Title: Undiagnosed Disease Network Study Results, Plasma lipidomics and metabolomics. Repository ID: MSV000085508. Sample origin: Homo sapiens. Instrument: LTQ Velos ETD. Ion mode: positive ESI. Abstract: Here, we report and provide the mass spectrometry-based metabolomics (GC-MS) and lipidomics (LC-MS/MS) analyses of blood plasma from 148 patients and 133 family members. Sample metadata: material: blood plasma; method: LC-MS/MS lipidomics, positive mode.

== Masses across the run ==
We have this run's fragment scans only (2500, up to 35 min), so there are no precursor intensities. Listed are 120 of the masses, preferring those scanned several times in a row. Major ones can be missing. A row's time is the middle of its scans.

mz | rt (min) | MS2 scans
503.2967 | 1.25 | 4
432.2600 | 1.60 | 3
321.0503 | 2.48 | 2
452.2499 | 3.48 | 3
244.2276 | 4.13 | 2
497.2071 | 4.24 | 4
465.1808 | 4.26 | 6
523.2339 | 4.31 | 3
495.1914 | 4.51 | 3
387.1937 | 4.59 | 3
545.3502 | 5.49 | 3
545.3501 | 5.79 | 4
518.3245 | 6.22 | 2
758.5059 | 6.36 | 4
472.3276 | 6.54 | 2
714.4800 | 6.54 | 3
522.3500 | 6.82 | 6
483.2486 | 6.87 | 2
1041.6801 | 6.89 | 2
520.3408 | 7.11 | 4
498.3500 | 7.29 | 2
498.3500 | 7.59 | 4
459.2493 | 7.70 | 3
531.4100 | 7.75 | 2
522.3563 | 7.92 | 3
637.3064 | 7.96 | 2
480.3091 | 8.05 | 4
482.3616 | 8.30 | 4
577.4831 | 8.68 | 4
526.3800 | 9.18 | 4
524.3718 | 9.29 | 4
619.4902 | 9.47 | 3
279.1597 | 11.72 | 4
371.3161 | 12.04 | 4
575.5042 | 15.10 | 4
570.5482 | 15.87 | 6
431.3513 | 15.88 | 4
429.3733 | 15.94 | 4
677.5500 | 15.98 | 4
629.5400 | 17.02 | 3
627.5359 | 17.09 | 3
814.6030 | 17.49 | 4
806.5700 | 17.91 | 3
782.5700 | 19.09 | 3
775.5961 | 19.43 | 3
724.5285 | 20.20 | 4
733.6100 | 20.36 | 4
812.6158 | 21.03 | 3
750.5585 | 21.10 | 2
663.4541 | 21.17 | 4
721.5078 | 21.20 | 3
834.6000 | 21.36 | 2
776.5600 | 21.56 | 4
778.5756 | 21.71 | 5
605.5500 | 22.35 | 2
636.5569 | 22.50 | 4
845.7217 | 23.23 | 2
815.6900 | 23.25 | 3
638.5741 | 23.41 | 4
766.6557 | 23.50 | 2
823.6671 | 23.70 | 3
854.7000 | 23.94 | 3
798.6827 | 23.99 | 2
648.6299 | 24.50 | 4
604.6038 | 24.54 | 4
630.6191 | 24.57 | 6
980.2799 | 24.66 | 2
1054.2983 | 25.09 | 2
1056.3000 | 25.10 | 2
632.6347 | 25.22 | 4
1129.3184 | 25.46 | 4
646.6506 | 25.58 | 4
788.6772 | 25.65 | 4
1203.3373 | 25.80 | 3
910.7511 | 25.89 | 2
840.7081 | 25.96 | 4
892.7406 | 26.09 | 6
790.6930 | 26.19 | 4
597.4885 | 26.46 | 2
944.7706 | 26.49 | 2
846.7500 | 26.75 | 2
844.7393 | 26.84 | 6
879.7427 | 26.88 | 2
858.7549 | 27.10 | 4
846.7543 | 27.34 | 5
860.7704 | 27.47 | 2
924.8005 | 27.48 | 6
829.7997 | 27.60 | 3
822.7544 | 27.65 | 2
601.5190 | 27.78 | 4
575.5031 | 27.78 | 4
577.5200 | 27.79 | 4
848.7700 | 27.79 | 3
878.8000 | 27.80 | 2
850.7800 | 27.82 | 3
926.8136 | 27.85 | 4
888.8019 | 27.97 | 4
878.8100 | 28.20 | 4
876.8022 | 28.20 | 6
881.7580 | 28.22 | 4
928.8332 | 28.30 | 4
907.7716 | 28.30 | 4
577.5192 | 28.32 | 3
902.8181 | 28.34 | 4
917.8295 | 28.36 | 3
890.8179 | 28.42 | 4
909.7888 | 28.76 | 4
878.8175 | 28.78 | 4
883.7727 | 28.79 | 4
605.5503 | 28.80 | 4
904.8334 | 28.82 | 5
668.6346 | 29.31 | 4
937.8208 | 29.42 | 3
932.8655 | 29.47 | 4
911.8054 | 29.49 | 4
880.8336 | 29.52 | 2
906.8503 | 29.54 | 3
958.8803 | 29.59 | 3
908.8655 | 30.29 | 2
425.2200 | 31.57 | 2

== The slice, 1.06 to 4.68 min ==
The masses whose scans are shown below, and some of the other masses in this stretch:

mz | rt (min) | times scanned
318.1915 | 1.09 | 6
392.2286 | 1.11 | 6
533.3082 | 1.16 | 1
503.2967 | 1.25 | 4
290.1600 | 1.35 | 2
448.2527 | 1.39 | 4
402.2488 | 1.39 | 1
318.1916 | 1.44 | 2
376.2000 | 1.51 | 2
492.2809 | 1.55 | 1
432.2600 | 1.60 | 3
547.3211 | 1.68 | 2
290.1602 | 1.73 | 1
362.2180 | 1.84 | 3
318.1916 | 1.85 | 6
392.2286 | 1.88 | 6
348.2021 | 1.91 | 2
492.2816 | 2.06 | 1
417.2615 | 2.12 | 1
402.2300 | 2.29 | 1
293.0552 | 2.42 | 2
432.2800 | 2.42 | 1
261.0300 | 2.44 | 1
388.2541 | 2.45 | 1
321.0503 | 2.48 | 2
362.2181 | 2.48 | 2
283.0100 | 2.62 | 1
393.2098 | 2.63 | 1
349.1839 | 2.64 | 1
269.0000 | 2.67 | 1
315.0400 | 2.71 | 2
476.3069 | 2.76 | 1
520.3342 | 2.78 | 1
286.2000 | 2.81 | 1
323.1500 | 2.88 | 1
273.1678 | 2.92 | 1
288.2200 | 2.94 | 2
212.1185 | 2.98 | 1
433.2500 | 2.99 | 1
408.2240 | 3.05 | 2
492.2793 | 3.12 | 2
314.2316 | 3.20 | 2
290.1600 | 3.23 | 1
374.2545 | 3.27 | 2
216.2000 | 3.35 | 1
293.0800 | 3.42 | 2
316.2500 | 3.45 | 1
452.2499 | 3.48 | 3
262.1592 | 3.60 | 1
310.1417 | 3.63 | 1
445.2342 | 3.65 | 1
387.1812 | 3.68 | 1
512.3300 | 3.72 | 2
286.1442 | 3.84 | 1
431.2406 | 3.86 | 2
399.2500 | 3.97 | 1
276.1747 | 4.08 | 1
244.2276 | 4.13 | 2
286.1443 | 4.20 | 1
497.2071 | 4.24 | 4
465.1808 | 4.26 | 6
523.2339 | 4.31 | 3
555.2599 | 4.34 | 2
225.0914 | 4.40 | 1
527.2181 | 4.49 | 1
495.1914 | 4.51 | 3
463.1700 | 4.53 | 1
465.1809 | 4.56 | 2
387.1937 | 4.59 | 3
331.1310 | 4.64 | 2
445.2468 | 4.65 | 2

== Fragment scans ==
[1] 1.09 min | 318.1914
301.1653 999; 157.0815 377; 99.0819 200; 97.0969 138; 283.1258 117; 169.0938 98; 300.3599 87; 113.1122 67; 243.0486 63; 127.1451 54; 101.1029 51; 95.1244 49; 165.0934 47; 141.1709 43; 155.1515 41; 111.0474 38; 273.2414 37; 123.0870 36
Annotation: C15H28NO6+; most likely C15H24O6 as [M+NH4]+. No structure assigned. A better scan would help confirm this. (p = 0.87).
Assigned peaks:
- 301.1653: C15H25O6+

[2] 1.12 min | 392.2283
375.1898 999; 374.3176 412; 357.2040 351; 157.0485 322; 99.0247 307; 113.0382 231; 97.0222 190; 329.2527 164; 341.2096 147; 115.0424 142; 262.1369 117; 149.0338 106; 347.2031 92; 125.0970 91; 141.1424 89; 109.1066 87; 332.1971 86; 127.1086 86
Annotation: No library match. No confident formula. Small ions: 125.0970 C8H13O+, 113.0382 C9H5+.

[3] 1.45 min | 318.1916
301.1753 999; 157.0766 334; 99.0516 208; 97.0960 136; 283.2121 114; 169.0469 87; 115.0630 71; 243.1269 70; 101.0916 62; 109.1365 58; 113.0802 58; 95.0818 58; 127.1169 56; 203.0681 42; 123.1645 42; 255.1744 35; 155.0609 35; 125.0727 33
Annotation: Ion formula C15H28NO6+; adduct and structure open. A better scan would help confirm this. Much of the strong signal is not assigned to this ion.

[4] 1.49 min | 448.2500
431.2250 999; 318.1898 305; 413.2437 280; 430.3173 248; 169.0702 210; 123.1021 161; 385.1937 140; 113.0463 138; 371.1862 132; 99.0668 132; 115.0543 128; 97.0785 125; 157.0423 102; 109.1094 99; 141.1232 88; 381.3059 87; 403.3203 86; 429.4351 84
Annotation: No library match. No confident formula. Losses from the precursor: NH3 to 431.2250. Small ions: 115.0543 C9H7+, 99.0668 C3H7N4+.

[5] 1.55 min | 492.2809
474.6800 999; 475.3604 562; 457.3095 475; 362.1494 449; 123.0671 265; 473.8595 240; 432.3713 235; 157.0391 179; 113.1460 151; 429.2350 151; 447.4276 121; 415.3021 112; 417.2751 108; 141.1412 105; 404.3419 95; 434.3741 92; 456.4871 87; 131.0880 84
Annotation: Ion formula probably C23H42NO10+. A better scan would help confirm this. Much of the strong signal is not assigned to this ion.

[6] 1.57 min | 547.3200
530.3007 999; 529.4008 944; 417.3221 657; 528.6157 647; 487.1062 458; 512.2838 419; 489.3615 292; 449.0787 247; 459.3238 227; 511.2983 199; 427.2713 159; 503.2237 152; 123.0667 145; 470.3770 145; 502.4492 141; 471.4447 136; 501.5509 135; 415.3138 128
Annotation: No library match. No confident formula. Losses from the precursor: H2O + NH3 to 512.2838, 2 H2O to 511.2983. Small ions: 123.0667 C5H7N4+.

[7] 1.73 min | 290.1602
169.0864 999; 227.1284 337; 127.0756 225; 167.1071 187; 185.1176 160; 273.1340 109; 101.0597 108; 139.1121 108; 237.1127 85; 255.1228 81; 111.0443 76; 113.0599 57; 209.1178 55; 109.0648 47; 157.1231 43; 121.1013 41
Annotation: Ion formula C13H24NO6+; adduct and structure open. (p = 0.99).
Assigned peaks:
- 101.0597: C5H9O2+
- 109.0648: C7H9O+
- 111.0443: C6H7O2+
- 113.0599: C6H9O2+
- 121.1013: C9H13+
- 127.0756: C7H11O2+
- 139.1121: C9H15O+
- 157.1231: C9H17O2+
- 167.1071: C10H15O2+
- 169.0864: C9H13O3+
- 185.1176: C10H17O3+
- 209.1178: C12H17O3+
- 227.1284: C12H19O4+
- 237.1127: C13H17O4+
- 255.1228: C13H19O5+
- 273.1340: C13H21O6+

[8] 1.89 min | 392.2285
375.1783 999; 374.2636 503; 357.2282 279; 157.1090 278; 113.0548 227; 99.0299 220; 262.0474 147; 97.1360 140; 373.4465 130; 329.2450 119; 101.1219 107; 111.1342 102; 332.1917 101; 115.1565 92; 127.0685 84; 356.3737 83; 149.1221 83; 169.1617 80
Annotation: Ion formula probably C19H30N5O4+. A better scan would help confirm this. Much of the strong signal is not assigned to this ion.

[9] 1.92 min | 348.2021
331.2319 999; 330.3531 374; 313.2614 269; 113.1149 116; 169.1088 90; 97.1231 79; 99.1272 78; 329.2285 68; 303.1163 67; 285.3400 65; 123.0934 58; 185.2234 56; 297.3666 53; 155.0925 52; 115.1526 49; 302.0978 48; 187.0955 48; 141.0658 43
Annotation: Ion formula probably C16H30NO7+. A better scan would help confirm this. Much of the strong signal is not assigned to this ion.

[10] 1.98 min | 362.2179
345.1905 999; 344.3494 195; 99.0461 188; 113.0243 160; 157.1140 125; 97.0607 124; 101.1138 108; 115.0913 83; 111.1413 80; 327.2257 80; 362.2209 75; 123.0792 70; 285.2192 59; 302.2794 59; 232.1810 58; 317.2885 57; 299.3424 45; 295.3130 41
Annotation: C17H32NO7+; most likely C17H28O7 as [M+NH4]+. No structure assigned. A better scan would help confirm this. (p = 0.75).
Assigned peaks:
- 113.0243: C5H5O3+
- 345.1905: C17H29O7+
- 362.2209: C17H32NO7+ precursor

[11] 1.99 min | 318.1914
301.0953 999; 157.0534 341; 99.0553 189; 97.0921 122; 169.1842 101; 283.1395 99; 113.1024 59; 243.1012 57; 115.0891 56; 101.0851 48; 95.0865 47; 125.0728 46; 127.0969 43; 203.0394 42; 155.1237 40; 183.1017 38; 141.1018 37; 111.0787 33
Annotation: Ion formula C15H28NO6+; adduct and structure open. A better scan would help confirm this. Much of the strong signal is not assigned to this ion.

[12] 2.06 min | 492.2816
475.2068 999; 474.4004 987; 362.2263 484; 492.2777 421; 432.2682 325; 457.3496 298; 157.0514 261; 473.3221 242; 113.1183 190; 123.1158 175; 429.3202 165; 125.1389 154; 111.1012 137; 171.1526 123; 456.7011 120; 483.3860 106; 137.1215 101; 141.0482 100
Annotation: Ion formula probably C23H42NO10+. A better scan would help confirm this. Much of the strong signal is not assigned to this ion.

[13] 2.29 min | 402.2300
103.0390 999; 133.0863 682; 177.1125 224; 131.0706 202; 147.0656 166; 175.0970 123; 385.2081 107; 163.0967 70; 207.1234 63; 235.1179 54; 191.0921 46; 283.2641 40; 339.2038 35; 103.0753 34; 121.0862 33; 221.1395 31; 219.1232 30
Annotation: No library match. Candidate ion formulas, none certain: C20H36NO5S+ 0.15. Small ions: 147.0656 C6H11O4+, 133.0863 C6H13O3+, 131.0706 C6H11O3+, 103.0390 C4H7O3+.

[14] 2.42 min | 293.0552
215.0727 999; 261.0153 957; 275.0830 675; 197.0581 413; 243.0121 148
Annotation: Likely inorganic or metal-containing ion. A better scan would help confirm this. (p = 0.78)

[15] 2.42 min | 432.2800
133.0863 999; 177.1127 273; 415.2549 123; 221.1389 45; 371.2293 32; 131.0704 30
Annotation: [M+NH4]+ of C18H38O10: Nonaethylene glycol, OCCOCCOCCOCCOCCOCCOCCOCCOCCO. (p = 0.92). Likely class: Organooxygen compounds.
Assigned peaks:
- 133.0863: C6H13O3+ (*CCOCCOCCO)
- 177.1127: C8H17O4+ (*CCOCCOCCOCCO)
- 221.1389: C10H21O5+ (*CCOCCOCCOCCOCCO)
- 415.2549: C18H39O10+
Ranked candidates for C18H38O10 [M+NH4]+:
- 0.92 Nonaethylene glycol, OCCOCCOCCOCCOCCOCCOCCOCCOCCO
- 0.08 other

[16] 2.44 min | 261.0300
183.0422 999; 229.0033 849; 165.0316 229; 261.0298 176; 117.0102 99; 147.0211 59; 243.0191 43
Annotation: Likely metal adduct ion. (p = 0.72)

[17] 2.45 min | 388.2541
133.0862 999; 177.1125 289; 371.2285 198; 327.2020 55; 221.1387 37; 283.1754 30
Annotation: [M+NH4]+ of C16H34O9: Octaethylene glycol, OCCOCCOCCOCCOCCOCCOCCOCCO. (p = 0.92). Likely class: Organooxygen compounds.
Assigned peaks:
- 133.0862: C6H13O3+ (*CCOCCOCCO)
- 177.1125: C8H17O4+ (*CCOCCOCCOCCO)
- 327.2020: C14H31O8+ (*OCCOCCOCCOCCOCCOCCOCCO)
- 371.2285: C16H35O9+
Ranked candidates for C16H34O9 [M+NH4]+:
- 0.92 Octaethylene glycol, OCCOCCOCCOCCOCCOCCOCCOCCO
- 0.08 other

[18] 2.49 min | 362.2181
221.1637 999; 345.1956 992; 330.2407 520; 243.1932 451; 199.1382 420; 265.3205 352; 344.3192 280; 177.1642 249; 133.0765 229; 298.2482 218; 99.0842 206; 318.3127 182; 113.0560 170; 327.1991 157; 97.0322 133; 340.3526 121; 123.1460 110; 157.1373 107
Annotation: Ion formula C17H32NO7+; adduct and structure open. A better scan would help confirm this. Much of the strong signal is not assigned to this ion.

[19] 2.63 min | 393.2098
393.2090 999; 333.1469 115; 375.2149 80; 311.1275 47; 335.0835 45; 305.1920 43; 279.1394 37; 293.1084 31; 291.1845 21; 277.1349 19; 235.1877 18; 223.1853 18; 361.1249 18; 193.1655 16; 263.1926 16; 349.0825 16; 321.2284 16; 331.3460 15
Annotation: Ion formula probably C16H34NaO9+. Another ion of the same compound would help confirm this.

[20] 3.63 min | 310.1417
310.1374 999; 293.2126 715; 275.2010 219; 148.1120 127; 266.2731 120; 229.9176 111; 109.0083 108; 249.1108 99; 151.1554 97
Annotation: Ion formula probably C17H19F3NO+.

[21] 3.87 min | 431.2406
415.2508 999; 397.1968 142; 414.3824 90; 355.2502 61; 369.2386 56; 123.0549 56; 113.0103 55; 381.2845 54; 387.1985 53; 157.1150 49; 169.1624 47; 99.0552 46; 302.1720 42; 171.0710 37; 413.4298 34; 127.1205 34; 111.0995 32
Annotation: Ion formula probably C23H36NaO6+. Much of the strong signal is not assigned to this ion.

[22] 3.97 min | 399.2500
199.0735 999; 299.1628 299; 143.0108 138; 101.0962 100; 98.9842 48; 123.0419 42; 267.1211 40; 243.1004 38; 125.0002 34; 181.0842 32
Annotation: Formula C18H39O7P, ion [M+H]+. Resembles Tri(butoxyethyl)phosphate (CCCCOCCOP(=O)(OCCOCCCC)OCCOCCCC) but not peak for peak; possibly an isomer. Compound class: Organic acids and derivatives > Organic phosphoric acids and derivatives.
Assigned peaks:
- 98.9842: H4O4P+
- 101.0962: C6H13O+
- 125.0002: C2H6O4P+
- 143.0108: C2H8O5P+
- 199.0735: C6H16O5P+
- 243.1004: C8H20O6P+
- 299.1628: C12H28O6P+

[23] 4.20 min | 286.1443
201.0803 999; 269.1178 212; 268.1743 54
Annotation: Ion formula probably C17H20NO3+.

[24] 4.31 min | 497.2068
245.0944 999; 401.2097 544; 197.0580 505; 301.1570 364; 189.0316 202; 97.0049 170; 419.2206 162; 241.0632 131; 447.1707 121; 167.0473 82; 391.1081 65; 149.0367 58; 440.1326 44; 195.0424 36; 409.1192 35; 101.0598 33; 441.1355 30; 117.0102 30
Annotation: Ion formula probably C21H39O9P2+. (p = 0.51).
Assigned peaks:
- 97.0049: CH6O3P+
- 149.0367: C5H10O3P+
- 167.0473: C5H12O4P+
- 189.0316: C7H10O4P+
- 197.0580: C6H14O5P+
- 241.0632: C11H14O4P+
- 245.0944: C11H18O4P+
- 301.1570: C15H26O4P+
- 401.2097: C20H34O6P+
- 447.1707: C20H33O7P2+

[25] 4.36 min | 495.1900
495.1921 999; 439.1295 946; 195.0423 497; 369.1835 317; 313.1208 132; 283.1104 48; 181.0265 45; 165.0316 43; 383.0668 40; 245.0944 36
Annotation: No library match. Candidate ion formulas, none certain: C21H37O9P2+ 0.44.

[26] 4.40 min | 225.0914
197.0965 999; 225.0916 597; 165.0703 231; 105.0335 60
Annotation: Tentatively methyl 2-hydroxy-2,2-diphenylacetate, COC(=O)C(O)(c1ccccc1)c1ccccc1 (C15H14O3, [M+H-H2O]+). (p = 0.69).
Assigned peaks:
- 105.0335: C7H5O+
- 165.0703: C13H9+
- 197.0965: C14H13O+
- 225.0916: C15H13O2+ precursor
Ranked candidates for C15H14O3 [M+H-H2O]+:
- 0.69 methyl 2-hydroxy-2,2-diphenylacetate, COC(=O)C(O)(c1ccccc1)c1ccccc1
- 0.31 other

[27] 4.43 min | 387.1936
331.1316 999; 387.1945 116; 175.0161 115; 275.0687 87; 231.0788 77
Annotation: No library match. Candidate ion formulas, none certain: C19H32O6P+ 0.56; C24H28NaO3+ 0.09. The first would be C19H31O6P as [M+H]+. Assuming C19H32O6P+: assigned ions: 331.1316 C15H24O6P+, 275.0687 C11H16O6P+, 231.0788 C10H16O4P+, 175.0161 C6H8O4P+. Losses from the precursor: C4H8 to 331.1316.

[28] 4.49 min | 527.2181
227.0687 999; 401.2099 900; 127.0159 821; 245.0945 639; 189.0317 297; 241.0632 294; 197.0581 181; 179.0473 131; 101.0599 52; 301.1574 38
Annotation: C22H41O10P2+; most likely C22H40O10P2 as [M+H]+. No structure assigned. (p = 0.81).
Assigned peaks:
- 101.0599: C5H9O2+
- 127.0159: C2H8O4P+
- 179.0473: C6H12O4P+
- 189.0317: C7H10O4P+
- 197.0581: C6H14O5P+
- 227.0687: C7H16O6P+
- 241.0632: C11H14O4P+
- 245.0945: C11H18O4P+
- 401.2099: C20H34O6P+
Ranked candidates for C22H40O10P2 [M+H]+:
- 0.14 COP(=O)(OC)OCC(CO)(CO)COP(=O)(OC)Oc1ccc(C(C)(C)C)cc1C(C)(C)C (in silico)
- 0.86 other

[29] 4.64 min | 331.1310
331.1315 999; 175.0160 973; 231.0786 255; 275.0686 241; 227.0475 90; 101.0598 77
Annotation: Ion formula probably C15H24O6P+. (p = 0.50).
Assigned peaks:
- 101.0598: C5H9O2+
- 175.0160: C6H8O4P+
- 227.0475: C10H12O4P+
- 231.0786: C10H16O4P+
- 275.0686: C11H16O6P+
- 331.1315: C15H24O6P+ precursor
Ranked candidates for C15H23O6P [M+H]+:
- 0.15 CCCCOP(=O)(OCC1(CO)COC1)Oc1ccccc1 (in silico)
- 0.85 other

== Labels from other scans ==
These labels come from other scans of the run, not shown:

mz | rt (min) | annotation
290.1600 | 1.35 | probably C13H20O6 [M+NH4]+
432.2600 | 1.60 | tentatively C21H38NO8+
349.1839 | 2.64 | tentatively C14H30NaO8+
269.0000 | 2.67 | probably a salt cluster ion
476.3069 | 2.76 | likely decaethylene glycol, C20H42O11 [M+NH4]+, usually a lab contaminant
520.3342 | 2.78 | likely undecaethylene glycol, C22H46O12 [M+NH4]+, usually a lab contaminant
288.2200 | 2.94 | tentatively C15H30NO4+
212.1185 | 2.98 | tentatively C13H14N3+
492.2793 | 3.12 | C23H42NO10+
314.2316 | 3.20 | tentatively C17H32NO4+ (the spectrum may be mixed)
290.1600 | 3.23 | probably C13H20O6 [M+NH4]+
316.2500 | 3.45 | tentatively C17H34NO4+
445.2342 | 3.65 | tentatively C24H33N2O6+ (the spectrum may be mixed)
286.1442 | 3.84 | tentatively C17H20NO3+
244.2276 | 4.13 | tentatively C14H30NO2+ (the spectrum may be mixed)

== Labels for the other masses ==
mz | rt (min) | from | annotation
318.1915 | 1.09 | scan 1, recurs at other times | probably C15H24O6 [M+NH4]+ (perhaps background, or a peak's tail)
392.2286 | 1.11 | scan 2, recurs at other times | unlabelled (perhaps background, or a peak's tail)
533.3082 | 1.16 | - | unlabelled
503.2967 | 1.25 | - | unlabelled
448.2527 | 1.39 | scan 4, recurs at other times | unlabelled (perhaps background, or a peak's tail)
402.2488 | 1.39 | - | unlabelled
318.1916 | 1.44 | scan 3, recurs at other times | probably C15H28NO6+ (the spectrum may be mixed) (perhaps background, or a peak's tail)
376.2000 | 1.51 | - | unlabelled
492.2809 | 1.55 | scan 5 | tentatively C23H42NO10+ (the spectrum may be mixed)
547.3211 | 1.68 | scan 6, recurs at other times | unlabelled (perhaps background, or a peak's tail)
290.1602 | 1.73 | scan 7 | C13H24NO6+
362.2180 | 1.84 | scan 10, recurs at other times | probably C17H28O7 [M+NH4]+ (perhaps background, or a peak's tail)
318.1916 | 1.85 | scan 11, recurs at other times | probably C15H28NO6+ (the spectrum may be mixed) (perhaps background, or a peak's tail)
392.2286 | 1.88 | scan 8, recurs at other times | tentatively C19H30N5O4+ (the spectrum may be mixed) (perhaps background, or a peak's tail)
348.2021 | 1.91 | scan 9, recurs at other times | tentatively C16H30NO7+ (the spectrum may be mixed) (perhaps background, or a peak's tail)
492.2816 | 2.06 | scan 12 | tentatively C23H42NO10+ (the spectrum may be mixed)
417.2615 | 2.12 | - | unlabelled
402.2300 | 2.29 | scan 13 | unlabelled
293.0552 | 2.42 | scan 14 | probably an inorganic or metal-containing ion
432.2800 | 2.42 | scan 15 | Nonaethylene glycol, C18H38O10 [M+NH4]+, usually a lab contaminant
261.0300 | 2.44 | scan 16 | probably a metal adduct ion
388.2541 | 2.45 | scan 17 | Octaethylene glycol, C16H34O9 [M+NH4]+, usually a lab contaminant
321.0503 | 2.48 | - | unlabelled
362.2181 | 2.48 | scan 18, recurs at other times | probably C17H32NO7+ (the spectrum may be mixed) (perhaps background, or a peak's tail)
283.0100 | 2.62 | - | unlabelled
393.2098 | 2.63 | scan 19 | tentatively C16H34NaO9+
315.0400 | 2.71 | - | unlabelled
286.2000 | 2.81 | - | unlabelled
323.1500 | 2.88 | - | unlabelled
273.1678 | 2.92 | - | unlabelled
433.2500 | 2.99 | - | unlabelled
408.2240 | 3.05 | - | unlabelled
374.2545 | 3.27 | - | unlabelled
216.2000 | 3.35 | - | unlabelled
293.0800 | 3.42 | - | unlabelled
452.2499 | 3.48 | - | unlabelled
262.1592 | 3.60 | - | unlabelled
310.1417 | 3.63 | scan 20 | tentatively C17H19F3NO+
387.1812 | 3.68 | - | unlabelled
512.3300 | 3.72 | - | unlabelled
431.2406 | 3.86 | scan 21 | tentatively C23H36NaO6+ (the spectrum may be mixed)
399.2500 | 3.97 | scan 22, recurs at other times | tentatively Tri(butoxyethyl)phosphate or an isomer, C18H39O7P [M+H]+, usually a lab contaminant (perhaps background, or a peak's tail)
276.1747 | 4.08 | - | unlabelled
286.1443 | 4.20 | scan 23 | tentatively C17H20NO3+
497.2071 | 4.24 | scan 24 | tentatively C21H39O9P2+
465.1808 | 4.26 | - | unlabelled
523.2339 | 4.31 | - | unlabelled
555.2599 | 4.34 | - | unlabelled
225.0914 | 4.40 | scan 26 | tentatively methyl 2-hydroxy-2,2-diphenylacetate, C15H14O3 [M+H-H2O]+
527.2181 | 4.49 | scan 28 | probably C22H40O10P2 [M+H]+
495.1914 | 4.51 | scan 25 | unlabelled
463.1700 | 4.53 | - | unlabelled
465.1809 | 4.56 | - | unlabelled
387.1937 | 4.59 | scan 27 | unlabelled
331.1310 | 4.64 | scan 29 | tentatively C15H24O6P+
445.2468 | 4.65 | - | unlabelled